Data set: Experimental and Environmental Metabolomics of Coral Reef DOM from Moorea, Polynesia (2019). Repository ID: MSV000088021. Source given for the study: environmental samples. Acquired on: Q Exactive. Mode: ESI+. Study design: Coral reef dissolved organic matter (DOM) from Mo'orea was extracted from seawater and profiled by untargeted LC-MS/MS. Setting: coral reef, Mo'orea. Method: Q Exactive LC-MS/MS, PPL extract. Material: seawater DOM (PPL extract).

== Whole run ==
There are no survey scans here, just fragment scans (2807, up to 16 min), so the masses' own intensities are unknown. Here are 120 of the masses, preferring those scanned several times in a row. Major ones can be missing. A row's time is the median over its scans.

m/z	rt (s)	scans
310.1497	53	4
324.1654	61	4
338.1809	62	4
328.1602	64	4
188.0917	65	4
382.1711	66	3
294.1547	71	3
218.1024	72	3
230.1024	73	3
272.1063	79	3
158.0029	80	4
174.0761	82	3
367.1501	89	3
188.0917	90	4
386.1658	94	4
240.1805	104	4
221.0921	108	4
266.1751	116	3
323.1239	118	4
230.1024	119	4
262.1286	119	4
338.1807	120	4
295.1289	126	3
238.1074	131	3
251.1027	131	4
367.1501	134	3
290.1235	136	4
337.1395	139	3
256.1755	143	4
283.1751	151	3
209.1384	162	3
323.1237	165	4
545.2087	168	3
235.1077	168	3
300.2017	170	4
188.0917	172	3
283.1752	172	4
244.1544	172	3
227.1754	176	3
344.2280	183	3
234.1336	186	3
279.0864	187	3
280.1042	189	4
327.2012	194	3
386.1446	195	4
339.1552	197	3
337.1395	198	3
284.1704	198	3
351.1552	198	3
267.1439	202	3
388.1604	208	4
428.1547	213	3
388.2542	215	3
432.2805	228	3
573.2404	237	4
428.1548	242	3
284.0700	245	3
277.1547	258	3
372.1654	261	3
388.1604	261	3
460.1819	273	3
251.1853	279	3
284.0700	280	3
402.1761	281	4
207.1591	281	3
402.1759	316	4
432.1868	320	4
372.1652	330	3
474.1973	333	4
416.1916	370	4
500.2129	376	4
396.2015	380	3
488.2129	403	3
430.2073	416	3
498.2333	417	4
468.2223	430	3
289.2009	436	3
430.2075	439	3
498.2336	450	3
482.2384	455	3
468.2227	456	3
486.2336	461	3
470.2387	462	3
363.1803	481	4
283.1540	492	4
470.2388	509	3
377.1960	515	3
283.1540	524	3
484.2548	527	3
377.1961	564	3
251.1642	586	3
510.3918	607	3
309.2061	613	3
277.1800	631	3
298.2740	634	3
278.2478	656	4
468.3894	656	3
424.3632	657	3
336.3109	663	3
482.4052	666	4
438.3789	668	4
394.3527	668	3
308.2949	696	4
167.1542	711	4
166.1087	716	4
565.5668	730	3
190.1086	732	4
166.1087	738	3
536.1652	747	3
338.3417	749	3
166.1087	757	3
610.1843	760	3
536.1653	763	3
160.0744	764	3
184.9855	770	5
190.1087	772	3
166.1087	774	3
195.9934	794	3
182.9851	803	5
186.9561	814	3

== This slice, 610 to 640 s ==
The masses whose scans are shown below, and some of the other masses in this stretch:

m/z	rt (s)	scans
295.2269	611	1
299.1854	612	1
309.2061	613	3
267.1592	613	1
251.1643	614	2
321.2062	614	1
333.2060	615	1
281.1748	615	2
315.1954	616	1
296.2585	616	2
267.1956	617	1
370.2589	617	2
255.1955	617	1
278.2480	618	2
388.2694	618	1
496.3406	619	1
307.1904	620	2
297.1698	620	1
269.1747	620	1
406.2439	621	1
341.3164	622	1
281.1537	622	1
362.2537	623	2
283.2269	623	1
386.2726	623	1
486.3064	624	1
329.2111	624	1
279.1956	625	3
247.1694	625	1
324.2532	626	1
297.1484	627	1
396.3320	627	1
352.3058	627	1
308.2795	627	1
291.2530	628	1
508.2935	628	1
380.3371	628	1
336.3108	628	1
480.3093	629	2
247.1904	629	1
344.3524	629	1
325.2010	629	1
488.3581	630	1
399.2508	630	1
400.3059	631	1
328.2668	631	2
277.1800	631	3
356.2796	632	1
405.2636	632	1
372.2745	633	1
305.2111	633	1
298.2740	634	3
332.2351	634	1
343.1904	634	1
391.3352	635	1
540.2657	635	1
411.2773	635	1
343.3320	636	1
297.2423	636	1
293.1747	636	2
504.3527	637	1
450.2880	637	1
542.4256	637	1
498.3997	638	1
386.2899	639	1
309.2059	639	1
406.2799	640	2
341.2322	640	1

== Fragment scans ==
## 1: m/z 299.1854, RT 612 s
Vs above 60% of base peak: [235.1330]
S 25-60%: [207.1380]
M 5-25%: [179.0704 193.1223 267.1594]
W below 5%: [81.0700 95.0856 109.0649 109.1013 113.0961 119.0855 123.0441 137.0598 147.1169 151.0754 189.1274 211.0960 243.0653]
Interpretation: C16H27O5+; most likely C16H26O5 as [M+H]+. No structure assigned.
Assigned peaks: m/z 267.1594 C15H23O4+ (loss of CH4O); m/z 235.1330 C14H19O3+; m/z 207.1380 C13H19O2+ (loss of C3H8O3); m/z 193.1223 C12H17O2+

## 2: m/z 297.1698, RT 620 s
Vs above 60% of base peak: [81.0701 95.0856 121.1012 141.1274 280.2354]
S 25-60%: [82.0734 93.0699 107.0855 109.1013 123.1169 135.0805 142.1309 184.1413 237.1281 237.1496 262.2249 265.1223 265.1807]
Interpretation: Tentative composition C16H25O5+. This ion alone may not settle the call.
Assigned peaks: m/z 237.1496 C14H21O3+ (loss of C2H4O2); m/z 141.1274 C9H17O+; m/z 135.0805 C9H11O+; m/z 123.1169 C9H15+; m/z 121.1012 C9H13+; m/z 109.1013 C8H13+; m/z 107.0855 C8H11+; m/z 95.0856 C7H11+; m/z 93.0699 C7H9+; m/z 81.0701 C6H9+

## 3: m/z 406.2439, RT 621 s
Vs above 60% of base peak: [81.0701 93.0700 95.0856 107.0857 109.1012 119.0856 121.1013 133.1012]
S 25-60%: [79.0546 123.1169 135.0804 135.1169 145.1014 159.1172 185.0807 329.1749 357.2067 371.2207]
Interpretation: C19H36NO8+; most likely C19H32O8 as [M+NH4]+. No structure assigned.
Assigned peaks: m/z 185.0807 C9H13O4+; m/z 159.1172 C12H15+; m/z 145.1014 C11H13+; m/z 135.1169 C10H15+; m/z 135.0804 C9H11O+; m/z 133.1012 C10H13+; m/z 123.1169 C9H15+; m/z 121.1013 C9H13+; m/z 119.0856 C9H11+; m/z 109.1012 C8H13+; m/z 107.0857 C8H11+; m/z 95.0856 C7H11+; m/z 93.0700 C7H9+; m/z 81.0701 C6H9+; m/z 79.0546 C6H7+

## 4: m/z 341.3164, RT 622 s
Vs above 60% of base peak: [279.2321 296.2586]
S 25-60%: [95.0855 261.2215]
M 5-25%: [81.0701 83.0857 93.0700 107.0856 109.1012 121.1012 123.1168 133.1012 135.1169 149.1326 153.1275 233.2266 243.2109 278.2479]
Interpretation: Tentative composition C20H41N2O2+. This ion alone may not settle the call.
Assigned peaks: m/z 296.2586 C18H34NO2+ (loss of C2H7N); m/z 278.2479 C18H32NO+; m/z 233.2266 C17H29+; m/z 153.1275 C10H17O+; m/z 149.1326 C11H17+; m/z 135.1169 C10H15+; m/z 133.1012 C10H13+; m/z 123.1168 C9H15+; m/z 121.1012 C9H13+; m/z 109.1012 C8H13+; m/z 107.0856 C8H11+; m/z 95.0855 C7H11+; m/z 93.0700 C7H9+; m/z 83.0857 C6H11+; m/z 81.0701 C6H9+

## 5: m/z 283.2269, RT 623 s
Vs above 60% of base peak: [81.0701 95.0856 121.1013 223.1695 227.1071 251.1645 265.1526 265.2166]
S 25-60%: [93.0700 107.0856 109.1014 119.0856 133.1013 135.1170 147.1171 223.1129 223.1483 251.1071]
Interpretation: Tentative composition C17H31O3+.
Assigned peaks: m/z 265.2166 C17H29O2+ (loss of H2O); m/z 223.1695 C14H23O2+ (loss of C3H8O); m/z 147.1171 C11H15+; m/z 135.1170 C10H15+; m/z 133.1013 C10H13+; m/z 121.1013 C9H13+; m/z 119.0856 C9H11+; m/z 109.1014 C8H13+; m/z 107.0856 C8H11+; m/z 95.0856 C7H11+; m/z 93.0700 C7H9+; m/z 81.0701 C6H9+

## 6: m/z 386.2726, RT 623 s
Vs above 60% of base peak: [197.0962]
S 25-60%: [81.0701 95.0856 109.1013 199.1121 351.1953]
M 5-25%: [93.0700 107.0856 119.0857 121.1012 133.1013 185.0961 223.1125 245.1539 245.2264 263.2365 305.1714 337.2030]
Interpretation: Tentative composition C21H40NO3S+.
Assigned peaks: m/z 263.2365 C18H31O+; m/z 245.2264 C18H29+; m/z 199.1121 C14H15O+; m/z 185.0961 C13H13O+; m/z 133.1013 C10H13+; m/z 121.1012 C9H13+; m/z 119.0857 C9H11+; m/z 109.1013 C8H13+; m/z 107.0856 C8H11+; m/z 95.0856 C7H11+; m/z 93.0700 C7H9+; m/z 81.0701 C6H9+

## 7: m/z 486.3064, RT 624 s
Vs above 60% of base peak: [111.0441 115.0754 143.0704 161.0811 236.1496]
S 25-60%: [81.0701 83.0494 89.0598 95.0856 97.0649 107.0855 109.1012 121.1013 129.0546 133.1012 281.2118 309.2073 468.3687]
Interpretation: Tentative composition C25H44NO8+.
Assigned peaks: m/z 281.2118 C17H29O3+; m/z 236.1496 C10H22NO5+; m/z 161.0811 C7H13O4+; m/z 143.0704 C7H11O3+; m/z 133.1012 C10H13+; m/z 129.0546 C6H9O3+; m/z 121.1013 C9H13+; m/z 115.0754 C6H11O2+; m/z 111.0441 C6H7O2+; m/z 109.1012 C8H13+; m/z 107.0855 C8H11+; m/z 97.0649 C6H9O+; m/z 95.0856 C7H11+; m/z 89.0598 C4H9O2+; m/z 83.0494 C5H7O+; m/z 81.0701 C6H9+

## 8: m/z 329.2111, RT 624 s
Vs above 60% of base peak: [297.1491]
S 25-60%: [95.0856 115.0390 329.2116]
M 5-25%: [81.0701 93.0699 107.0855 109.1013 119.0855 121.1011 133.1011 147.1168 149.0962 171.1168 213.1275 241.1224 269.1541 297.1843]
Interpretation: Composition C21H29O3+; not identified further.
Assigned peaks: m/z 329.2116 C21H29O3+ precursor; m/z 297.1843 C20H25O2+ (loss of CH4O); m/z 269.1541 C18H21O2+ (loss of C3H8O); m/z 241.1224 C16H17O2+ (loss of C5H12O); m/z 213.1275 C15H17O+; m/z 171.1168 C13H15+; m/z 149.0962 C10H13O+; m/z 147.1168 C11H15+; m/z 133.1011 C10H13+; m/z 121.1011 C9H13+; m/z 119.0855 C9H11+; m/z 115.0390 C5H7O3+; m/z 109.1013 C8H13+; m/z 107.0855 C8H11+; m/z 95.0856 C7H11+; m/z 93.0699 C7H9+; m/z 81.0701 C6H9+

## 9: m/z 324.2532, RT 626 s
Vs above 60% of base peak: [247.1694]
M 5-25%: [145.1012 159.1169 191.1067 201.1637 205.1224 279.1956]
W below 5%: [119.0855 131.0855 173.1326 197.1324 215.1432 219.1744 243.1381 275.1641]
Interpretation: C19H34NO3+; most likely C19H30O3 as [M+NH4]+. No structure assigned.
Assigned peaks: m/z 279.1956 C17H27O3+ (loss of C2H7N); m/z 247.1694 C16H23O2+; m/z 159.1169 C12H15+; m/z 145.1012 C11H13+

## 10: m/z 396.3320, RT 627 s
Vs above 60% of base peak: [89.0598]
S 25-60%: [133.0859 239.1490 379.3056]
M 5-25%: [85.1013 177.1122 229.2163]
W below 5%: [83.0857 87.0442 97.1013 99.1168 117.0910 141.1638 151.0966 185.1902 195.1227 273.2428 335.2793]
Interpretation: [M+NH4]+ of C20H42O6; a weak lead is 2-[2-[2-[2-(2-decoxyethoxy)ethoxy]ethoxy]ethoxy]ethanol, CCCCCCCCCCOCCOCCOCCOCCOCCO or something close to it.
Assigned peaks: m/z 379.3056 C20H43O6+ (loss of NH3); m/z 239.1490 C10H23O6+; m/z 177.1122 C8H17O4+; m/z 151.0966 C6H15O4+; m/z 133.0859 C6H13O3+; m/z 89.0598 C4H9O2+; m/z 85.1013 C6H13+

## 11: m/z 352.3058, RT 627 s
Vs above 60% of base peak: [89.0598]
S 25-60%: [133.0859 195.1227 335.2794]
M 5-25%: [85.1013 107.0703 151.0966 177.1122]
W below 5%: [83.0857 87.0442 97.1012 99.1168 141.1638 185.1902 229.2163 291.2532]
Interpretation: C18H42NO5+; most likely C18H38O5 as [M+NH4]+. No structure assigned.
Chance of each structure for C18H38O5 [M+NH4]+: 2-[2-[2-(2-decoxyethoxy)ethoxy]ethoxy]ethanol, CCCCCCCCCCOCCOCCOCCOCCO, p=0.37; 2-[2-[2-[2-(8-methylnonoxy)ethoxy]ethoxy]ethoxy]ethanol, CC(C)CCCCCCCOCCOCCOCCOCCO, p=0.05; other, p=0.58
Assigned peaks: m/z 335.2794 C18H39O5+ (loss of NH3); m/z 195.1227 C8H19O5+; m/z 151.0966 C6H15O4+; m/z 107.0703 C4H11O3+; m/z 85.1013 C6H13+

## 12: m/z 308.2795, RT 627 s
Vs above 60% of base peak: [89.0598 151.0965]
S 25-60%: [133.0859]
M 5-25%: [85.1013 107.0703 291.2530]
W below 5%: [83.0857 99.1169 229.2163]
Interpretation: [M+NH4]+ of C16H34O4; a weak lead is 2-[2-(2-decoxyethoxy)ethoxy]ethanol, CCCCCCCCCCOCCOCCOCCO or something close to it.
Assigned peaks: m/z 291.2530 C16H35O4+ (loss of NH3); m/z 151.0965 C6H15O4+; m/z 107.0703 C4H11O3+; m/z 85.1013 C6H13+

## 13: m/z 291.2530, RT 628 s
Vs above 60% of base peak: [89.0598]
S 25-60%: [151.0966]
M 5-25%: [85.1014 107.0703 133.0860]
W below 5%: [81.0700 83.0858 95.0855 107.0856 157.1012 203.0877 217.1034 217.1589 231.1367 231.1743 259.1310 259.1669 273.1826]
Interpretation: Elutes with scan 12, and the two masses fit one molecule, C16H34O4, as [M+NH4]+ there and [M+H]+ here. That would make the ion C16H35O4+.
Assigned peaks: m/z 151.0966 C6H15O4+; m/z 107.0703 C4H11O3+; m/z 85.1014 C6H13+

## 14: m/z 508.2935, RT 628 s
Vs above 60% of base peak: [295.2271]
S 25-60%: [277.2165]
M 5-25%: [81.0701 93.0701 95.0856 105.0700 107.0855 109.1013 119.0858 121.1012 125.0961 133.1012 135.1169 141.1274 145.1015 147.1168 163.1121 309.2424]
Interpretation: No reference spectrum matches. Candidate ion formulas, none certain: C24H46NO8S+, score 0.29. Low-mass fragments fit 163.1121 C11H15O+, 147.1168 C11H15+, 145.1015 C11H13+, 141.1274 C9H17O+, 135.1169 C10H15+, 133.1012 C10H13+, 125.0961 C8H13O+, 121.1012 C9H13+, 119.0858 C9H11+, 109.1013 C8H13+, 107.0855 C8H11+, 105.0700 C8H9+, 95.0856 C7H11+, 93.0701 C7H9+, 81.0701 C6H9+.

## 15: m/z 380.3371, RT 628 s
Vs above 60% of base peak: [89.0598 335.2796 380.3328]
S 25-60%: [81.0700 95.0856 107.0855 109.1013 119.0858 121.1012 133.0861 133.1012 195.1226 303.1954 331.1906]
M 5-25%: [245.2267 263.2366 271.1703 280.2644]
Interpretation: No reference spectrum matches. Formula: undetermined. Precursor loses C2H7N to 335.2796. Low-mass fragments fit 133.1012 C10H13+, 133.0861 C6H13O3+, 121.1012 C9H13+, 119.0858 C9H11+, 109.1013 C8H13+, 107.0855 C8H11+, 95.0856 C7H11+, 89.0598 C4H9O2+, 81.0700 C6H9+.

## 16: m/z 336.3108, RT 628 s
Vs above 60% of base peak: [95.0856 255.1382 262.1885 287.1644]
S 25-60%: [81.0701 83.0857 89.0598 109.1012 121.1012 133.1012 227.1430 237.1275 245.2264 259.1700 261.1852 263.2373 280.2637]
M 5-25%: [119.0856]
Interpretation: Composition C18H42NO4+; not identified further. A better scan would help confirm this.

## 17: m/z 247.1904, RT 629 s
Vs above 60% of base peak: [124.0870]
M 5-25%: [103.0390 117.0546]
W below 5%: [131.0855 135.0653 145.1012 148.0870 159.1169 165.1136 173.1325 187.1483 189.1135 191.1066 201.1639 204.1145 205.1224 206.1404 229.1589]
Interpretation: Tentative composition C13H27O4+. This ion alone may not settle the call.

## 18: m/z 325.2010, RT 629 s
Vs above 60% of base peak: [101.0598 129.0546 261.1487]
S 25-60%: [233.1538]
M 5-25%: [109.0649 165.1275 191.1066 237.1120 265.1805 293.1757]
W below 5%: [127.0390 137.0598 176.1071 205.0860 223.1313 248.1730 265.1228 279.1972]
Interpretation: Composition C18H29O5+; not identified further.
Assigned peaks: m/z 293.1757 C17H25O4+ (loss of CH4O); m/z 265.1805 C16H25O3+ (loss of C2H4O2); m/z 261.1487 C16H21O3+; m/z 237.1120 C13H17O4+ (loss of C5H12O); m/z 233.1538 C15H21O2+ (loss of C3H8O3); m/z 191.1066 C12H15O2+; m/z 165.1275 C11H17O+; m/z 129.0546 C6H9O3+; m/z 109.0649 C7H9O+; m/z 101.0598 C5H9O2+

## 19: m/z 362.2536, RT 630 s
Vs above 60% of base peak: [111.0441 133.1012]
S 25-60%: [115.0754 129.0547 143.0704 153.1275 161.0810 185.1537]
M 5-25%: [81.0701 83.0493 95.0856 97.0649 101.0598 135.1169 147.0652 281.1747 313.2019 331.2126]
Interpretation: C18H36NO6+; most likely C18H32O6 as [M+NH4]+. No structure assigned.
Assigned peaks: m/z 331.2126 C17H31O6+ (loss of CH5N); m/z 313.2019 C17H29O5+; m/z 281.1747 C16H25O4+; m/z 185.1537 C11H21O2+; m/z 161.0810 C7H13O4+; m/z 153.1275 C10H17O+; m/z 147.0652 C6H11O4+; m/z 143.0704 C7H11O3+; m/z 135.1169 C10H15+; m/z 133.1012 C10H13+; m/z 129.0547 C6H9O3+; m/z 115.0754 C6H11O2+; m/z 111.0441 C6H7O2+; m/z 101.0598 C5H9O2+; m/z 97.0649 C6H9O+; m/z 95.0856 C7H11+; m/z 83.0493 C5H7O+; m/z 81.0701 C6H9+

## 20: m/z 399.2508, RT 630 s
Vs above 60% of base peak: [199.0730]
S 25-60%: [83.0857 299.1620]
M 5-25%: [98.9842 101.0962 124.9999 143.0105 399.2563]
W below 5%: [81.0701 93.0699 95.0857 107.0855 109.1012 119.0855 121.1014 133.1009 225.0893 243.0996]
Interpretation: Neutral formula C18H39O7P ([M+H]+); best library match Tri(butoxyethyl)phosphate, SMILES O(CCOCCCC)P(=O)(OCCOCCCC)OCCOCCCC.
Assigned peaks: m/z 299.1620 C12H28O6P+ (piece *OP(=O)(OCCOCCCC)OCCOCCCC); m/z 243.0996 C8H20O6P+; m/z 225.0893 C8H18O5P+; m/z 199.0730 C6H16O5P+; m/z 143.0105 C2H8O5P+; m/z 124.9999 C2H6O4P+; m/z 101.0962 C6H13O+ (piece *CCOCCCC); m/z 98.9842 H4O4P+; m/z 83.0857 C6H11+

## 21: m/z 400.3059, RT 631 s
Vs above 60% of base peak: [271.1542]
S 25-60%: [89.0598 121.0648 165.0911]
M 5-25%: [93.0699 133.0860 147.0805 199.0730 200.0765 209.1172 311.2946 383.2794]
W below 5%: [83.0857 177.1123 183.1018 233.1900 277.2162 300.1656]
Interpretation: Composition C22H42NO5+; not identified further.
Assigned peaks: m/z 383.2794 C22H39O5+ (loss of NH3); m/z 311.2946 C20H39O2+ (loss of C2H3NO3); m/z 271.1542 C14H23O5+; m/z 209.1172 C12H17O3+; m/z 165.0911 C10H13O2+; m/z 147.0805 C10H11O+; m/z 121.0648 C8H9O+; m/z 93.0699 C7H9+

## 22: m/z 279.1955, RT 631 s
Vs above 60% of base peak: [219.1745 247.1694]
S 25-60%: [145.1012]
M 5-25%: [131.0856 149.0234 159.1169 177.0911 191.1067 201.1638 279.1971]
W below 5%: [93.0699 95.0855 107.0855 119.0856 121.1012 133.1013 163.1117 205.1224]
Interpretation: Composition C17H27O3+; not identified further.
Assigned peaks: m/z 279.1971 C17H27O3+ precursor; m/z 247.1694 C16H23O2+ (loss of CH4O); m/z 219.1745 C15H23O+ (loss of C2H4O2); m/z 201.1638 C15H21+ (loss of C2H6O3); m/z 191.1067 C12H15O2+ (loss of C5H12O); m/z 177.0911 C11H13O2+; m/z 163.1117 C11H15O+; m/z 159.1169 C12H15+; m/z 145.1012 C11H13+; m/z 131.0856 C10H11+; m/z 107.0855 C8H11+

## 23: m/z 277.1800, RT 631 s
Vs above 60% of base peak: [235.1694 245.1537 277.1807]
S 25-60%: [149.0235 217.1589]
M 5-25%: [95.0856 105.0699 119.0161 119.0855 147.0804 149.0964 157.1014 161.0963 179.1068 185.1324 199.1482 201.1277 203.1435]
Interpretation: Composition C17H25O3+; not identified further.
Assigned peaks: m/z 277.1807 C17H25O3+ precursor; m/z 245.1537 C16H21O2+ (loss of CH4O); m/z 235.1694 C15H23O2+ (loss of C2H2O); m/z 217.1589 C15H21O+ (loss of C2H4O2); m/z 203.1435 C14H19O+ (loss of C3H6O2); m/z 201.1277 C14H17O+ (loss of C3H8O2); m/z 199.1482 C15H19+ (loss of C2H6O3); m/z 185.1324 C14H17+ (loss of C3H8O3); m/z 179.1068 C11H15O2+ (loss of C6H10O); m/z 161.0963 C11H13O+; m/z 157.1014 C12H13+; m/z 149.0964 C10H13O+; m/z 149.0235 C8H5O3+; m/z 147.0804 C10H11O+; m/z 119.0855 C9H11+; m/z 105.0699 C8H9+; m/z 95.0856 C7H11+

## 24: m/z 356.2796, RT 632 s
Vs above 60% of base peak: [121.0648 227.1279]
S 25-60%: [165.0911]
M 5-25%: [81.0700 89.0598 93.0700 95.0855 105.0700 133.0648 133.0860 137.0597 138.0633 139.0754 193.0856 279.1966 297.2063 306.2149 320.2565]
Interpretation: C20H38NO4+; most likely C20H34O4 as [M+NH4]+. No structure assigned.
Chance of each structure for C20H34O4 [M+NH4]+: CC(C)(C)CC(C)(C)c1ccc(OCCOCCOCCO)cc1, p=0.49; other, p=0.51
Assigned peaks: m/z 297.2063 C17H29O4+ (loss of C3H9N); m/z 279.1966 C17H27O3+; m/z 227.1279 C12H19O4+; m/z 193.0856 C11H13O3+; m/z 165.0911 C10H13O2+; m/z 139.0754 C8H11O2+; m/z 137.0597 C8H9O2+; m/z 133.0648 C9H9O+; m/z 121.0648 C8H9O+; m/z 105.0700 C8H9+; m/z 95.0855 C7H11+; m/z 93.0700 C7H9+; m/z 81.0700 C6H9+

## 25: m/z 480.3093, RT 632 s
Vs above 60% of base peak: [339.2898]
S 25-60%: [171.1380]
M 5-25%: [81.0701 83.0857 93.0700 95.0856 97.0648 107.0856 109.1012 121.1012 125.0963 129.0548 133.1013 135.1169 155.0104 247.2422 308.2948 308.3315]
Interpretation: LPE 18:1, C23H46NO7P, [M+H]+; lysophosphatidylethanolamine by its class-specific fragments.
Assigned peaks: m/z 339.2898 C21H39O3+; m/z 308.3315 C21H42N+; m/z 308.2948 C20H38NO+; m/z 247.2422 C18H31+; m/z 171.1380 C10H19O2+; m/z 155.0104 C3H8O5P+; m/z 135.1169 C10H15+; m/z 133.1013 C10H13+; m/z 129.0548 C6H9O3+; m/z 125.0963 C8H13O+; m/z 121.1012 C9H13+; m/z 109.1012 C8H13+; m/z 107.0856 C8H11+; m/z 97.0648 C6H9O+; m/z 95.0856 C7H11+; m/z 93.0700 C7H9+; m/z 83.0857 C6H11+; m/z 81.0701 C6H9+

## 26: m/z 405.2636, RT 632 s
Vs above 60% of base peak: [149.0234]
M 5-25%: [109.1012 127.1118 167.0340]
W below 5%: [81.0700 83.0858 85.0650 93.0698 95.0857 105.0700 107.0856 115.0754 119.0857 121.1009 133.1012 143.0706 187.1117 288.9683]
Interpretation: Composition C24H37O5+; not identified further. Likely class: Benzene and substituted derivatives.
Assigned peaks: m/z 167.0340 C8H7O4+; m/z 149.0234 C8H5O3+; m/z 127.1118 C8H15O+; m/z 109.1012 C8H13+; m/z 81.0700 C6H9+

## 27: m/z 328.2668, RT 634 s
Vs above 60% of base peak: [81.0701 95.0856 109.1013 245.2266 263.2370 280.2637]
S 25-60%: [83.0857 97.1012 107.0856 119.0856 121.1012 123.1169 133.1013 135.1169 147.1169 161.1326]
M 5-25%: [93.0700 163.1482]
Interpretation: Ion C19H38NOS+; neutral C19H37NOS, RDBE 2; structure open.
Assigned peaks: m/z 280.2637 C18H34NO+ (loss of CH4S); m/z 263.2370 C18H31O+; m/z 245.2266 C18H29+; m/z 163.1482 C12H19+; m/z 161.1326 C12H17+; m/z 147.1169 C11H15+; m/z 135.1169 C10H15+; m/z 133.1013 C10H13+; m/z 123.1169 C9H15+; m/z 121.1012 C9H13+; m/z 119.0856 C9H11+; m/z 109.1013 C8H13+; m/z 107.0856 C8H11+; m/z 97.1012 C7H13+; m/z 95.0856 C7H11+; m/z 93.0700 C7H9+; m/z 83.0857 C6H11+; m/z 81.0701 C6H9+

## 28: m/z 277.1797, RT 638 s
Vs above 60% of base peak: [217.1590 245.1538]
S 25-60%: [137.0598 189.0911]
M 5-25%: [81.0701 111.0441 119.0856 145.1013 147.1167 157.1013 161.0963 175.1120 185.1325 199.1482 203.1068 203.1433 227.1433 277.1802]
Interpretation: Composition C17H25O3+; not identified further.
Assigned peaks: m/z 277.1802 C17H25O3+ precursor; m/z 245.1538 C16H21O2+ (loss of CH4O); m/z 227.1433 C16H19O+; m/z 217.1590 C15H21O+ (loss of C2H4O2); m/z 203.1433 C14H19O+ (loss of C3H6O2); m/z 203.1068 C13H15O2+ (loss of C4H10O); m/z 199.1482 C15H19+ (loss of C2H6O3); m/z 189.0911 C12H13O2+ (loss of C5H12O); m/z 185.1325 C14H17+ (loss of C3H8O3); m/z 175.1120 C12H15O+; m/z 161.0963 C11H13O+; m/z 157.1013 C12H13+; m/z 147.1167 C11H15+; m/z 145.1013 C11H13+; m/z 137.0598 C8H9O2+; m/z 119.0856 C9H11+; m/z 111.0441 C6H7O2+; m/z 81.0701 C6H9+

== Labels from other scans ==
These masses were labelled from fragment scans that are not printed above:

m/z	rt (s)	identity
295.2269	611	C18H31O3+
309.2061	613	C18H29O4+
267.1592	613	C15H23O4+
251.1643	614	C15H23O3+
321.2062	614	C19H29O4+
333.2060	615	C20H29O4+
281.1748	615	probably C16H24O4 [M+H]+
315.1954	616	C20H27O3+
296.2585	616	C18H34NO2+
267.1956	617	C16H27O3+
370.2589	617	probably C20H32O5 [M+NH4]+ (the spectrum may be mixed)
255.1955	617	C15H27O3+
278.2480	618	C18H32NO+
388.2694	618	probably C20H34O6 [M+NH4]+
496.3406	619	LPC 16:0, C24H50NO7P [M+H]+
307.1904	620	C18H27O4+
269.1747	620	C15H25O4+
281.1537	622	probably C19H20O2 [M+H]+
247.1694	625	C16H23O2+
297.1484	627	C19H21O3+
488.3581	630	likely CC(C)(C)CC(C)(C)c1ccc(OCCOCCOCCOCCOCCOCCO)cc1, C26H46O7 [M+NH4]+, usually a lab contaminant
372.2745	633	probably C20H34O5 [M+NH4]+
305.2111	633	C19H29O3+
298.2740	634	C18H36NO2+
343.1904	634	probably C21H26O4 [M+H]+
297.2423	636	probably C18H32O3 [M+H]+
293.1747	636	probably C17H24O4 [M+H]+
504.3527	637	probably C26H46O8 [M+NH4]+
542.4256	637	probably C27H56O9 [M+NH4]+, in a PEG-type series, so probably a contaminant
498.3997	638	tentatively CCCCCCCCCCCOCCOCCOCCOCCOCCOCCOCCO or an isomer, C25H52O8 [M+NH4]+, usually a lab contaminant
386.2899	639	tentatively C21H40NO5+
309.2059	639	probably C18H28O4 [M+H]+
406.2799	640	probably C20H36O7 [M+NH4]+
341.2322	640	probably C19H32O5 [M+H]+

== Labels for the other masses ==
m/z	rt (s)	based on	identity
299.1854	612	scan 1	probably C16H26O5 [M+H]+
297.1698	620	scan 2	tentatively C16H25O5+
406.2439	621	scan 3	probably C19H32O8 [M+NH4]+
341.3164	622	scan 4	tentatively C20H41N2O2+
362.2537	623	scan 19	probably C18H32O6 [M+NH4]+
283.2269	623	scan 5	tentatively C17H31O3+
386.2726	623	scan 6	tentatively C21H40NO3S+
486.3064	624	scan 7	tentatively C25H44NO8+
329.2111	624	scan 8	C21H29O3+
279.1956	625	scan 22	C17H27O3+
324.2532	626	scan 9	probably C19H30O3 [M+NH4]+
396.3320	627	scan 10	tentatively 2-[2-[2-[2-(2-decoxyethoxy)ethoxy]ethoxy]ethoxy]ethanol or an isomer, C20H42O6 [M+NH4]+, usually a lab contaminant
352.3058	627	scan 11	probably C18H38O5 [M+NH4]+
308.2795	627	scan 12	tentatively 2-[2-(2-decoxyethoxy)ethoxy]ethanol or an isomer, C16H34O4 [M+NH4]+, usually a lab contaminant
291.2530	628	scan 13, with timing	probably [M+H]+ of the molecule that gives 308.2795 (tentatively 2-[2-(2-decoxyethoxy)ethoxy]ethanol or an isomer), usually a lab contaminant
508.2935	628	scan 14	unknown
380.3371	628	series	likely an ethoxylated polymer, in a series 44.026 Da apart in neutral mass
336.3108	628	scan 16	probably C18H42NO4+, in a PEG-type series, so probably a contaminant
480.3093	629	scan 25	LPE 18:1, C23H46NO7P [M+H]+
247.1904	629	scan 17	tentatively C13H27O4+
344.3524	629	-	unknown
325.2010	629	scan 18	C18H29O5+
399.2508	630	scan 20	putatively Tri(butoxyethyl)phosphate, C18H39O7P [M+H]+, usually a lab contaminant
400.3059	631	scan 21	C22H42NO5+
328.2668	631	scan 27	C19H38NOS+
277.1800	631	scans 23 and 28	C17H25O3+
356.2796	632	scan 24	probably C20H34O4 [M+NH4]+
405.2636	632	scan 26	C24H37O5+
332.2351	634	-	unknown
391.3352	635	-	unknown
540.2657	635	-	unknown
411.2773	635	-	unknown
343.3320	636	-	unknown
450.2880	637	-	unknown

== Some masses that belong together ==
- At 627 s, 2 masses probably come from one molecule, tentatively 2-[2-(2-decoxyethoxy)ethoxy]ethanol or an isomer (C16H34O4), usually a lab contaminant: 308.2795 [M+NH4]+ and 291.2530 [M+H]+.